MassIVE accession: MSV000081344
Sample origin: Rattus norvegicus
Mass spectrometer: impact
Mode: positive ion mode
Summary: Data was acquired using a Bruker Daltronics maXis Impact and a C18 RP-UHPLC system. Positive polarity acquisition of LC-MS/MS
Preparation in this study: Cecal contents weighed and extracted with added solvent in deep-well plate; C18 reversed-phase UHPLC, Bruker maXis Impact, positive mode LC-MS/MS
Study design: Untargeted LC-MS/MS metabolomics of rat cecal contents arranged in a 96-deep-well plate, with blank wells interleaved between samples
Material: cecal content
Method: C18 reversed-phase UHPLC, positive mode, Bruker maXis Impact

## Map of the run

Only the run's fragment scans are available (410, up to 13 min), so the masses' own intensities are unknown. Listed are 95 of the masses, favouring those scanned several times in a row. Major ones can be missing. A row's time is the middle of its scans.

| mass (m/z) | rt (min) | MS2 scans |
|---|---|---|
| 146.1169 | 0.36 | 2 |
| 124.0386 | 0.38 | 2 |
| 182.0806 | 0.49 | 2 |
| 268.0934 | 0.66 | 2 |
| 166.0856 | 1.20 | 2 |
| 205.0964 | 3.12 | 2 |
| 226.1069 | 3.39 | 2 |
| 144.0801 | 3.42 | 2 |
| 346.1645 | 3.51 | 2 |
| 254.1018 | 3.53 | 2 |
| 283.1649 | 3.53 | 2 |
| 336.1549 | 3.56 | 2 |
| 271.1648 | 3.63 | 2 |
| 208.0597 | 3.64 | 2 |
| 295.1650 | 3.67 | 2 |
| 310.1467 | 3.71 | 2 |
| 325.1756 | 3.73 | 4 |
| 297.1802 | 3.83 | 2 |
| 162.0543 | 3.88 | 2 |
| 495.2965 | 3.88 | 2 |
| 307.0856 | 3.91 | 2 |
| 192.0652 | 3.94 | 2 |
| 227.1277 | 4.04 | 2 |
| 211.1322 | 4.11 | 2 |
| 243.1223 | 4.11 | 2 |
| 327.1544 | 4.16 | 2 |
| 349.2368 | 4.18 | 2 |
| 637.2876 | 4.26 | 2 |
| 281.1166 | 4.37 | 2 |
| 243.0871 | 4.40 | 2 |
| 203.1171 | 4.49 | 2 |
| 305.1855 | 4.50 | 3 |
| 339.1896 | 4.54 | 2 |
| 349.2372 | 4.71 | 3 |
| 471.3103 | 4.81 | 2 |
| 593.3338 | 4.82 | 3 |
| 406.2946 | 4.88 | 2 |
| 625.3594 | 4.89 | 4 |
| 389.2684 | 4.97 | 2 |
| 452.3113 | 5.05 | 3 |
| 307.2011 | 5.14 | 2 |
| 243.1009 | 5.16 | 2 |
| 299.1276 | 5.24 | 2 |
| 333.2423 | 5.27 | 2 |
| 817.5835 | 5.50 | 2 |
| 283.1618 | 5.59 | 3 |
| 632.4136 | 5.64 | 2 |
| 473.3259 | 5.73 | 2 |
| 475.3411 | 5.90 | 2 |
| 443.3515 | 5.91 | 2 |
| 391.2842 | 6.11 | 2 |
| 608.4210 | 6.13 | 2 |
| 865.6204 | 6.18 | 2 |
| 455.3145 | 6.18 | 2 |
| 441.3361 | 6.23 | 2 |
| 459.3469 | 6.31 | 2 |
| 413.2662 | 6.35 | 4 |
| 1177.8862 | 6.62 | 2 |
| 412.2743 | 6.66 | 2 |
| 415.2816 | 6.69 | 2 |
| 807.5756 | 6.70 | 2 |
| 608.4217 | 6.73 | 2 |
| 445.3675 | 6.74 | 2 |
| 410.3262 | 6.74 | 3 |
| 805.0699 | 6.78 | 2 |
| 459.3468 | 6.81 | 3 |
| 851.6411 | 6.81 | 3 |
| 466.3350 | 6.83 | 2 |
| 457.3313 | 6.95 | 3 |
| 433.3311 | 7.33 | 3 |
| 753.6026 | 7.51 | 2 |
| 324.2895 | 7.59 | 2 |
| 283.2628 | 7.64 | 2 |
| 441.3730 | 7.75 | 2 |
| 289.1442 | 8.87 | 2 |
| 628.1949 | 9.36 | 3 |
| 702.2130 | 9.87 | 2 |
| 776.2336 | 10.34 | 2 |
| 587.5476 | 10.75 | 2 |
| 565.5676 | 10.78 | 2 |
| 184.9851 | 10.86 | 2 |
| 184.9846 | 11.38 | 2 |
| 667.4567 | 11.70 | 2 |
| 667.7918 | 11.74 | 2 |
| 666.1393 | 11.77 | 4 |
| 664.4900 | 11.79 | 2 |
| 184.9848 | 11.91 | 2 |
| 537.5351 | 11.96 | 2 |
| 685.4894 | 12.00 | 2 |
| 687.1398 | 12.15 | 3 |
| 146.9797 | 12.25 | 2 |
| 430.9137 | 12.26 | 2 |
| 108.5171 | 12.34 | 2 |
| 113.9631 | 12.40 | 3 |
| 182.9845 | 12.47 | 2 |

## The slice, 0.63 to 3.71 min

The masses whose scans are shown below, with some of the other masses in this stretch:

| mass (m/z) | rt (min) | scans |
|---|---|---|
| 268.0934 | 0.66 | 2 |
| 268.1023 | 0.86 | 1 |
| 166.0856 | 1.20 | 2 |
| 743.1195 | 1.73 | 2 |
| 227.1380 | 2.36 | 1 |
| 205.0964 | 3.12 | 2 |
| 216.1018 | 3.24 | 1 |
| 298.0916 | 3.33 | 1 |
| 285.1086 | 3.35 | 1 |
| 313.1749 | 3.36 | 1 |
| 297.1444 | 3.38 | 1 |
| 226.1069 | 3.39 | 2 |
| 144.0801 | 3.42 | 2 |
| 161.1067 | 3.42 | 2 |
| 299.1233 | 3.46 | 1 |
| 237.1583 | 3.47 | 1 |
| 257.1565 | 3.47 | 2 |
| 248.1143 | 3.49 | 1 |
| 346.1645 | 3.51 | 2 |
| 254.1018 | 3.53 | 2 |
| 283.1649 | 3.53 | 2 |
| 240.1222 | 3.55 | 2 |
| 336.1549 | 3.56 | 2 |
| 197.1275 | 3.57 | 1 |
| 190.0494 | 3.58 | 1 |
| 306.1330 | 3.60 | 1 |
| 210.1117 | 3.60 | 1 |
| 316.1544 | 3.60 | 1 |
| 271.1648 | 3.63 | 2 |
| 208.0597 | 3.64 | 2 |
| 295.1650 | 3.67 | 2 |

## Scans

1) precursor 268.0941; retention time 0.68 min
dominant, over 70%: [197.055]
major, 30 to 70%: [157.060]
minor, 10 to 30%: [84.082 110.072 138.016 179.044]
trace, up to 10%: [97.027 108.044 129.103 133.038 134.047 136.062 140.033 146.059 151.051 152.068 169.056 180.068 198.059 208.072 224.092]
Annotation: The ion is C11H14N3O5+. Confidence 0.93.
Peaks:
  197.055: C8H9N2O4+ loss of C3H5NO
  179.044: C8H7N2O3+ loss of C3H7NO2
  157.060: C6H9N2O3+
  146.059: C9H8NO+
  140.033: C6H6NO3+
  110.072: C5H8N3+
  108.044: C6H6NO+

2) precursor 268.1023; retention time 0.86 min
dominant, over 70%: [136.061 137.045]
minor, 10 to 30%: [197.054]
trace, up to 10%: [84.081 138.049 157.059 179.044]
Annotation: Tentatively Adenosine, Nc1ncnc2c1ncn2C1OC(CO)C(O)C1O (C10H13N5O4, [M+H]+). Confidence 0.69. Likely class: Purine nucleosides.
Chance of each structure for C10H13N5O4 [M+H]+:
  Adenosine, Nc1ncnc2c1ncn2C1OC(CO)C(O)C1O: 0.69
  none of these: 0.31
Peaks:
  197.054: C8H9N2O4+ loss of C2H5N3
  179.044: C8H7N2O3+ loss of C2H7N3O
  157.059: C6H9N2O3+
  137.045: C5H5N4O+
  136.061: C5H6N5+
  84.081: C5H10N+

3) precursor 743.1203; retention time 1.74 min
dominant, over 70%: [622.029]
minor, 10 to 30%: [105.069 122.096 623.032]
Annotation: By mass alone: 122.096 C8H12N+, 105.069 C8H9+. Tentative formulas, best first: C32H27N2O19+ 0.10.

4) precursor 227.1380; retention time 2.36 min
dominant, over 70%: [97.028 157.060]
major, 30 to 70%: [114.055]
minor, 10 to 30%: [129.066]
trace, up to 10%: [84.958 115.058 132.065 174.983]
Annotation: Ion C11H19N2O3+, likely [M+H]+ of C11H18N2O3; structure open. Confidence 0.99.
Peaks:
  157.060: C6H9N2O3+ loss of C5H10
  132.065: C5H10NO3+ loss of C6H9N
  129.066: C5H9N2O2+ loss of C6H10O
  114.055: C5H8NO2+
  97.028: C5H5O2+

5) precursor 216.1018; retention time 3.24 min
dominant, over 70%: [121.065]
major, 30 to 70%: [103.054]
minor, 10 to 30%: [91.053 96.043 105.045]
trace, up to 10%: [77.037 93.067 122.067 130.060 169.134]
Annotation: Ion C13H14NO2+, likely [M+H]+ of C13H13NO2; structure open. Confidence 0.71.
Peaks:
  121.065: C8H9O+ loss of C5H5NO
  103.054: C8H7+
  96.043: C5H6NO+
  91.053: C7H7+
  77.037: C6H5+

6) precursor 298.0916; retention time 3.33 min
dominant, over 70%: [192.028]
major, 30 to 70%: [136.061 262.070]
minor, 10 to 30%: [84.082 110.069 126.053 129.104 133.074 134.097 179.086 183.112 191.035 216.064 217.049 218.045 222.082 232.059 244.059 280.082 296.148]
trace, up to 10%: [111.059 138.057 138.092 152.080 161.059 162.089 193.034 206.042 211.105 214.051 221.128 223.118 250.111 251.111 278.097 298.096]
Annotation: The ion is C13H16NO7+. Confidence 0.92.
Peaks:
  280.082: C13H14NO6+ loss of H2O
  262.070: C13H12NO5+ loss of 2 H2O
  244.059: C13H10NO4+ loss of 3 H2O
  232.059: C12H10NO4+
  218.045: C11H8NO4+
  217.049: C12H9O4+
  216.064: C12H10NO3+
  192.028: C9H6NO4+
  161.059: C10H9O2+
  138.092: C8H12NO+
  134.097: C9H12N+

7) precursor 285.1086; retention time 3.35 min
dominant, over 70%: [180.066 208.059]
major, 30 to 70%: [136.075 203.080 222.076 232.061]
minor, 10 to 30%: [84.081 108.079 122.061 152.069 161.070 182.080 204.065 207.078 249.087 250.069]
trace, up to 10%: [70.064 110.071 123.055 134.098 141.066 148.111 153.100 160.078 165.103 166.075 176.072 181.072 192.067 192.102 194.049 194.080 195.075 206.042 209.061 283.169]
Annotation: Neutral losses: 2 H2O to 249.087. By mass alone: 148.111 C10H14N+, 122.061 C7H8NO+, 84.081 C5H10N+, 70.064 C4H8N+. Tentative formulas, best first: C12H17N2O6+ 0.16.

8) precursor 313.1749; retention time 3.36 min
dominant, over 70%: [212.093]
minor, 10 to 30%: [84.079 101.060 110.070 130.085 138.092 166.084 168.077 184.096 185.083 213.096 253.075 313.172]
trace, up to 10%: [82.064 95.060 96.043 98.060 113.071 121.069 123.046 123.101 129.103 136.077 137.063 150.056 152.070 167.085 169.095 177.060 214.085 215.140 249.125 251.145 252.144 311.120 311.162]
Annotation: Tentative composition C15H25N2O5+. Another ion of the same compound would help confirm this. Confidence 0.63.
Peaks:
  313.172: C15H25N2O5+ precursor
  214.085: C13H12NO2+
  212.093: C13H12N2O+•
  185.083: C12H11NO+•
  184.096: C9H14NO3+
  168.077: C9H12O3+•
  167.085: C13H11+
  152.070: C8H10NO2+
  138.092: C8H12NO+
  130.085: C6H12NO2+
  113.071: C5H9N2O+
  101.060: C5H9O2+
  98.060: C5H8NO+
  95.060: C5H7N2+
  82.064: C5H8N+

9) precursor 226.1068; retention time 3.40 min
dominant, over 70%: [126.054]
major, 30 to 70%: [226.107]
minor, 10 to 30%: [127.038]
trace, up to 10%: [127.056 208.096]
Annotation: Ion C11H16NO4+, likely [M+H]+ of C11H15NO4; structure open. Confidence 0.96.
Chance of each structure for C11H15NO4 [M+H]+:
  5-(3-hydroxy-2-methyl-4-oxo-1-pyridinyl)pentanoic acid, Cc1c(O)c(=O)ccn1CCCCC(=O)O: 0.22
  none of these: 0.78
Peaks:
  226.107: C11H16NO4+ precursor
  208.096: C11H14NO3+ loss of H2O
  127.038: C6H7O3+ loss of C5H9NO
  126.054: C6H8NO2+

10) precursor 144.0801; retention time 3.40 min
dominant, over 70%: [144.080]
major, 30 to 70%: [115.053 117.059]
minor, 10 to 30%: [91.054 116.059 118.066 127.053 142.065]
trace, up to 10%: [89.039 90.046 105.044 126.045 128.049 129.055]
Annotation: The ion is C10H10N+. Confidence 1.00.
Peaks:
  144.080: C10H10N+ precursor
  128.049: C9H6N+ loss of CH4
  127.053: C10H7+ loss of NH3
  115.053: C9H7+ loss of CH3N
  91.054: C7H7+ loss of C3H3N
  89.039: C7H5+ loss of C3H5N

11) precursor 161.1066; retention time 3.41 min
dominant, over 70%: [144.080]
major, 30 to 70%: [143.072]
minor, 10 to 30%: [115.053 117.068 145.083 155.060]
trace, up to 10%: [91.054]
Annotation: Likely Tryptamine, NCCc1c[nH]c2ccccc12 (C10H12N2, [M+H]+). Confidence 0.83. Likely class: Indoles and derivatives.
Chance of each structure for C10H12N2 [M+H]+:
  Tryptamine, NCCc1c[nH]c2ccccc12: 0.83
  none of these: 0.17
Peaks:
  144.080: C10H10N+ loss of NH3
  143.072: C10H9N+•
  115.053: C9H7+ loss of CH6N2
  91.054: C7H7+ loss of C3H6N2

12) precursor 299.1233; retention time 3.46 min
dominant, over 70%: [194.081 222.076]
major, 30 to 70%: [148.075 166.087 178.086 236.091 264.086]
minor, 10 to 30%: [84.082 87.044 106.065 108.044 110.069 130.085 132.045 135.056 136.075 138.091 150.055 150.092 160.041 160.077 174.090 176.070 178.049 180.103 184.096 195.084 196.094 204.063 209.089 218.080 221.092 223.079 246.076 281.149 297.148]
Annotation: Tentative composition C13H19N2O6+. Confidence 0.69.
Peaks:
  264.086: C13H14NO5+ loss of H2O + NH3
  246.076: C13H12NO4+ loss of 2 H2O + NH3
  236.091: C12H14NO4+ loss of CH5NO2
  222.076: C11H12NO4+ loss of C2H7NO2
  221.092: C11H13N2O3+ loss of C2H6O3
  218.080: C12H12NO3+
  194.081: C10H12NO3+
  184.096: C9H14NO3+
  178.086: C10H12NO2+
  178.049: C9H8NO3+
  176.070: C10H10NO2+
  174.090: C11H12NO+
  150.092: C9H12NO+
  150.055: C8H8NO2+
  148.075: C9H10NO+
  138.091: C8H12NO+
  136.075: C8H10NO+
  135.056: C7H7N2O+
  130.085: C6H12NO2+
  108.044: C6H6NO+
  106.065: C7H8N+
  87.044: C4H7O2+

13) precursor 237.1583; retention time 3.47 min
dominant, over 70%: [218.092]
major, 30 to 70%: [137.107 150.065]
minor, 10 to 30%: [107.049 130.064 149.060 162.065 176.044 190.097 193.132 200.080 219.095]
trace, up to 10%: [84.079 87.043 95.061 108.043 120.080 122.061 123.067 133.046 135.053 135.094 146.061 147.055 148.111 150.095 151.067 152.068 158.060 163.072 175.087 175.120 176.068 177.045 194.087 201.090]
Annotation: By mass alone: 148.111 C10H14N+, 137.107 C8H13N2+, 120.080 C8H10N+, 107.049 C7H7O+, 95.061 C5H7N2+.

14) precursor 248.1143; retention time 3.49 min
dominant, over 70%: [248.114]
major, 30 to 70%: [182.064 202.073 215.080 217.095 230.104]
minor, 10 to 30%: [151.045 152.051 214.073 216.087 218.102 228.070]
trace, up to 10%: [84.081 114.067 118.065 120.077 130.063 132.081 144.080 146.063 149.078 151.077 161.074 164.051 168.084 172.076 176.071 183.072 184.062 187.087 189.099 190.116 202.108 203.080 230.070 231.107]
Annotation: Tentative composition C11H14N5O2+. Confidence 0.55.
Chance of each structure for C11H13N5O2 [M+H]+:
  CC(CO)c1cn2c3nc[nH]c3c(=O)n(C)c2n1 (in silico): 0.13
  none of these: 0.87
Peaks:
  248.114: C11H14N5O2+ precursor
  230.104: C11H12N5O+ loss of H2O
  218.102: C10H12N5O+ loss of CH2O
  217.095: C10H11N5O+•
  216.087: C10H10N5O+ loss of CH4O
  215.080: C10H9N5O+•
  214.073: C10H8N5O+
  202.108: C10H12N5+ loss of CH2O2
  184.062: C9H6N5+
  132.081: C9H10N+
  120.077: C3H10N3O2+
  118.065: C8H8N+
  84.081: C5H10N+

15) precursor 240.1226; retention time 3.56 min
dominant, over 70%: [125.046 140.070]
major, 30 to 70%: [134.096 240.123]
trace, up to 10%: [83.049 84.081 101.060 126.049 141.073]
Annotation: Ion C12H18NO4+, likely [M+H]+ of C12H17NO4; structure open. Confidence 0.95.
Peaks:
  240.123: C12H18NO4+ precursor
  140.070: C7H10NO2+
  134.096: C9H12N+
  125.046: C6H7NO2+•
  101.060: C5H9O2+
  84.081: C5H10N+
  83.049: C5H7O+

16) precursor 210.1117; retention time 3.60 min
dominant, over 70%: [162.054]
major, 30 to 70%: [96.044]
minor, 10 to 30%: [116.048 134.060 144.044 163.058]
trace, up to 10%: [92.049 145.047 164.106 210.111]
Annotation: The ion is C11H16NO3+. Confidence 0.99.
Peaks:
  210.111: C11H16NO3+ precursor
  164.106: C10H14NO+ loss of CH2O2
  162.054: C9H8NO2+
  144.044: C9H6NO+
  134.060: C8H8NO+ loss of C3H8O2
  96.044: C5H6NO+
  92.049: C6H6N+

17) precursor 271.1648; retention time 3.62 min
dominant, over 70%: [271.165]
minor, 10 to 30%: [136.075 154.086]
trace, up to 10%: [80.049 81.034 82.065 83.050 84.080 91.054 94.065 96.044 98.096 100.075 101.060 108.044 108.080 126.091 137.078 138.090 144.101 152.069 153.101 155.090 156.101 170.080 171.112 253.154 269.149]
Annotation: Ion C13H23N2O4+, likely [M+H]+ of C13H22N2O4; structure open. Confidence 0.78.
Chance of each structure for C13H22N2O4 [M+H]+:
  O=C(O)CCCCN=CCC=NCCCCC(=O)O (in silico): 0.10
  none of these: 0.90
Peaks:
  271.165: C13H23N2O4+ precursor
  253.154: C13H21N2O3+ loss of H2O
  171.112: C8H15N2O2+
  170.080: C8H12NO3+
  156.101: C8H14NO2+
  154.086: C8H12NO2+
  153.101: C8H13N2O+
  152.069: C8H10NO2+
  144.101: C7H14NO2+
  136.075: C8H10NO+
  126.091: C7H12NO+
  108.080: C7H10N+
  108.044: C6H6NO+
  101.060: C5H9O2+
  100.075: C5H10NO+
  98.096: C6H12N+
  96.044: C5H6NO+
  94.065: C6H8N+
  91.054: C7H7+
  84.080: C5H10N+
  83.050: C5H7O+
  82.065: C5H8N+
  81.034: C5H5O+
  80.049: C5H6N+

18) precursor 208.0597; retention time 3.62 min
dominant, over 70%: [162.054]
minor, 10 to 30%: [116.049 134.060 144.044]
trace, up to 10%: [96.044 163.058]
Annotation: Ion C10H10NO4+, likely [M+H]+ of C10H9NO4; structure open. Confidence 1.00.
Chance of each structure for C10H9NO4 [M+H]+:
  2-(7-hydroxy-2-oxo-1,3-dihydroindol-3-yl)acetic acid, O=C(O)CC1C(=O)Nc2c(O)cccc21: 0.14
  2-(6-hydroxy-2-oxo-1,3-dihydroindol-3-yl)acetic acid, O=C(O)CC1C(=O)Nc2cc(O)ccc21: 0.05
  2-(5-hydroxy-2-oxo-1,3-dihydroindol-3-yl)acetic acid, O=C(O)CC1C(=O)Nc2ccc(O)cc21 (in silico): 0.03
  none of these: 0.78
Peaks:
  162.054: C9H8NO2+ loss of CH2O2
  144.044: C9H6NO+ loss of CH2O2 + H2O
  134.060: C8H8NO+ loss of C2H2O3
  116.049: C8H6N+ loss of C2H4O4
  96.044: C5H6NO+

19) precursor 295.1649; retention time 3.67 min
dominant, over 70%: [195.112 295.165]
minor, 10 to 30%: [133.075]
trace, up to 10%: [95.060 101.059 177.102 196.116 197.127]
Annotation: Tentative composition C15H23N2O4+. Confidence 0.61.
Peaks:
  295.165: C15H23N2O4+ precursor
  197.127: C10H17N2O2+ loss of C5H6O2
  195.112: C10H15N2O2+
  177.102: C10H13N2O+
  133.075: C8H9N2+
  101.059: C5H9O2+
  95.060: C5H7N2+

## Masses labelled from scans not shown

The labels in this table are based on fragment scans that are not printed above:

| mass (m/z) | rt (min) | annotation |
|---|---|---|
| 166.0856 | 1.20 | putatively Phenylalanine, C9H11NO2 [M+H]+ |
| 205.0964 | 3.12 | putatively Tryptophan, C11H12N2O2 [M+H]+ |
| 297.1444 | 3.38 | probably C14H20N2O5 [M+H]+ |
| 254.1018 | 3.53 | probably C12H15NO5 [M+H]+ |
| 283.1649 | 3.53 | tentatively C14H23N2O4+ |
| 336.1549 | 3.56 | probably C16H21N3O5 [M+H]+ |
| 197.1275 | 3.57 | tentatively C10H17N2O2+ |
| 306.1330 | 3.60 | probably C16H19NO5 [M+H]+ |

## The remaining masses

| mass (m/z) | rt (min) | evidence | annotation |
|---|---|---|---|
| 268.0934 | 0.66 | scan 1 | C11H14N3O5+ |
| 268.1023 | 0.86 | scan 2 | tentatively Adenosine, C10H13N5O4 [M+H]+ |
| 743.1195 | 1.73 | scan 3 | unknown |
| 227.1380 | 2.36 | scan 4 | probably C11H18N2O3 [M+H]+ |
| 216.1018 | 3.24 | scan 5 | probably C13H13NO2 [M+H]+ |
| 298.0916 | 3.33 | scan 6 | C13H16NO7+ |
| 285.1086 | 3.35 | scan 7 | unknown |
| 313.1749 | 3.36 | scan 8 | tentatively C15H25N2O5+ |
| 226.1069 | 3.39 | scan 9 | probably C11H15NO4 [M+H]+ |
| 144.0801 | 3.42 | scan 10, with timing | probably [M+H-NH3]+ of the molecule that gives 161.1067 (likely Tryptamine) |
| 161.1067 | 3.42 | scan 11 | likely Tryptamine, C10H12N2 [M+H]+ |
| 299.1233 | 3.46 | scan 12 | tentatively C13H19N2O6+ |
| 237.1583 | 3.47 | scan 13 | unknown |
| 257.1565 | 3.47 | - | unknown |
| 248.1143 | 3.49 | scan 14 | tentatively C11H14N5O2+ |
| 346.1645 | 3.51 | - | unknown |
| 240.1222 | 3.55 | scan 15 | probably C12H17NO4 [M+H]+ |
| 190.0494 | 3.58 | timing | probably [M+H-H2O]+ of the molecule that gives 208.0597 (C10H9NO4) |
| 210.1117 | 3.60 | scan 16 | C11H16NO3+ |
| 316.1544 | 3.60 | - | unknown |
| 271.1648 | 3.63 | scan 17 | probably C13H22N2O4 [M+H]+ |
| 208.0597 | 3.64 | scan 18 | probably C10H9NO4 [M+H]+ |
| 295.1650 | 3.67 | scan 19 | tentatively C15H23N2O4+ |

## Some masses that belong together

- At 3.42 min, 2 masses probably come from one molecule, likely Tryptamine (C10H12N2): 161.1067 [M+H]+ and 144.0801 [M+H-NH3]+.
- At 3.64 min, 2 masses probably come from one molecule, C10H9NO4: 208.0597 [M+H]+ and 190.0494 [M+H-H2O]+.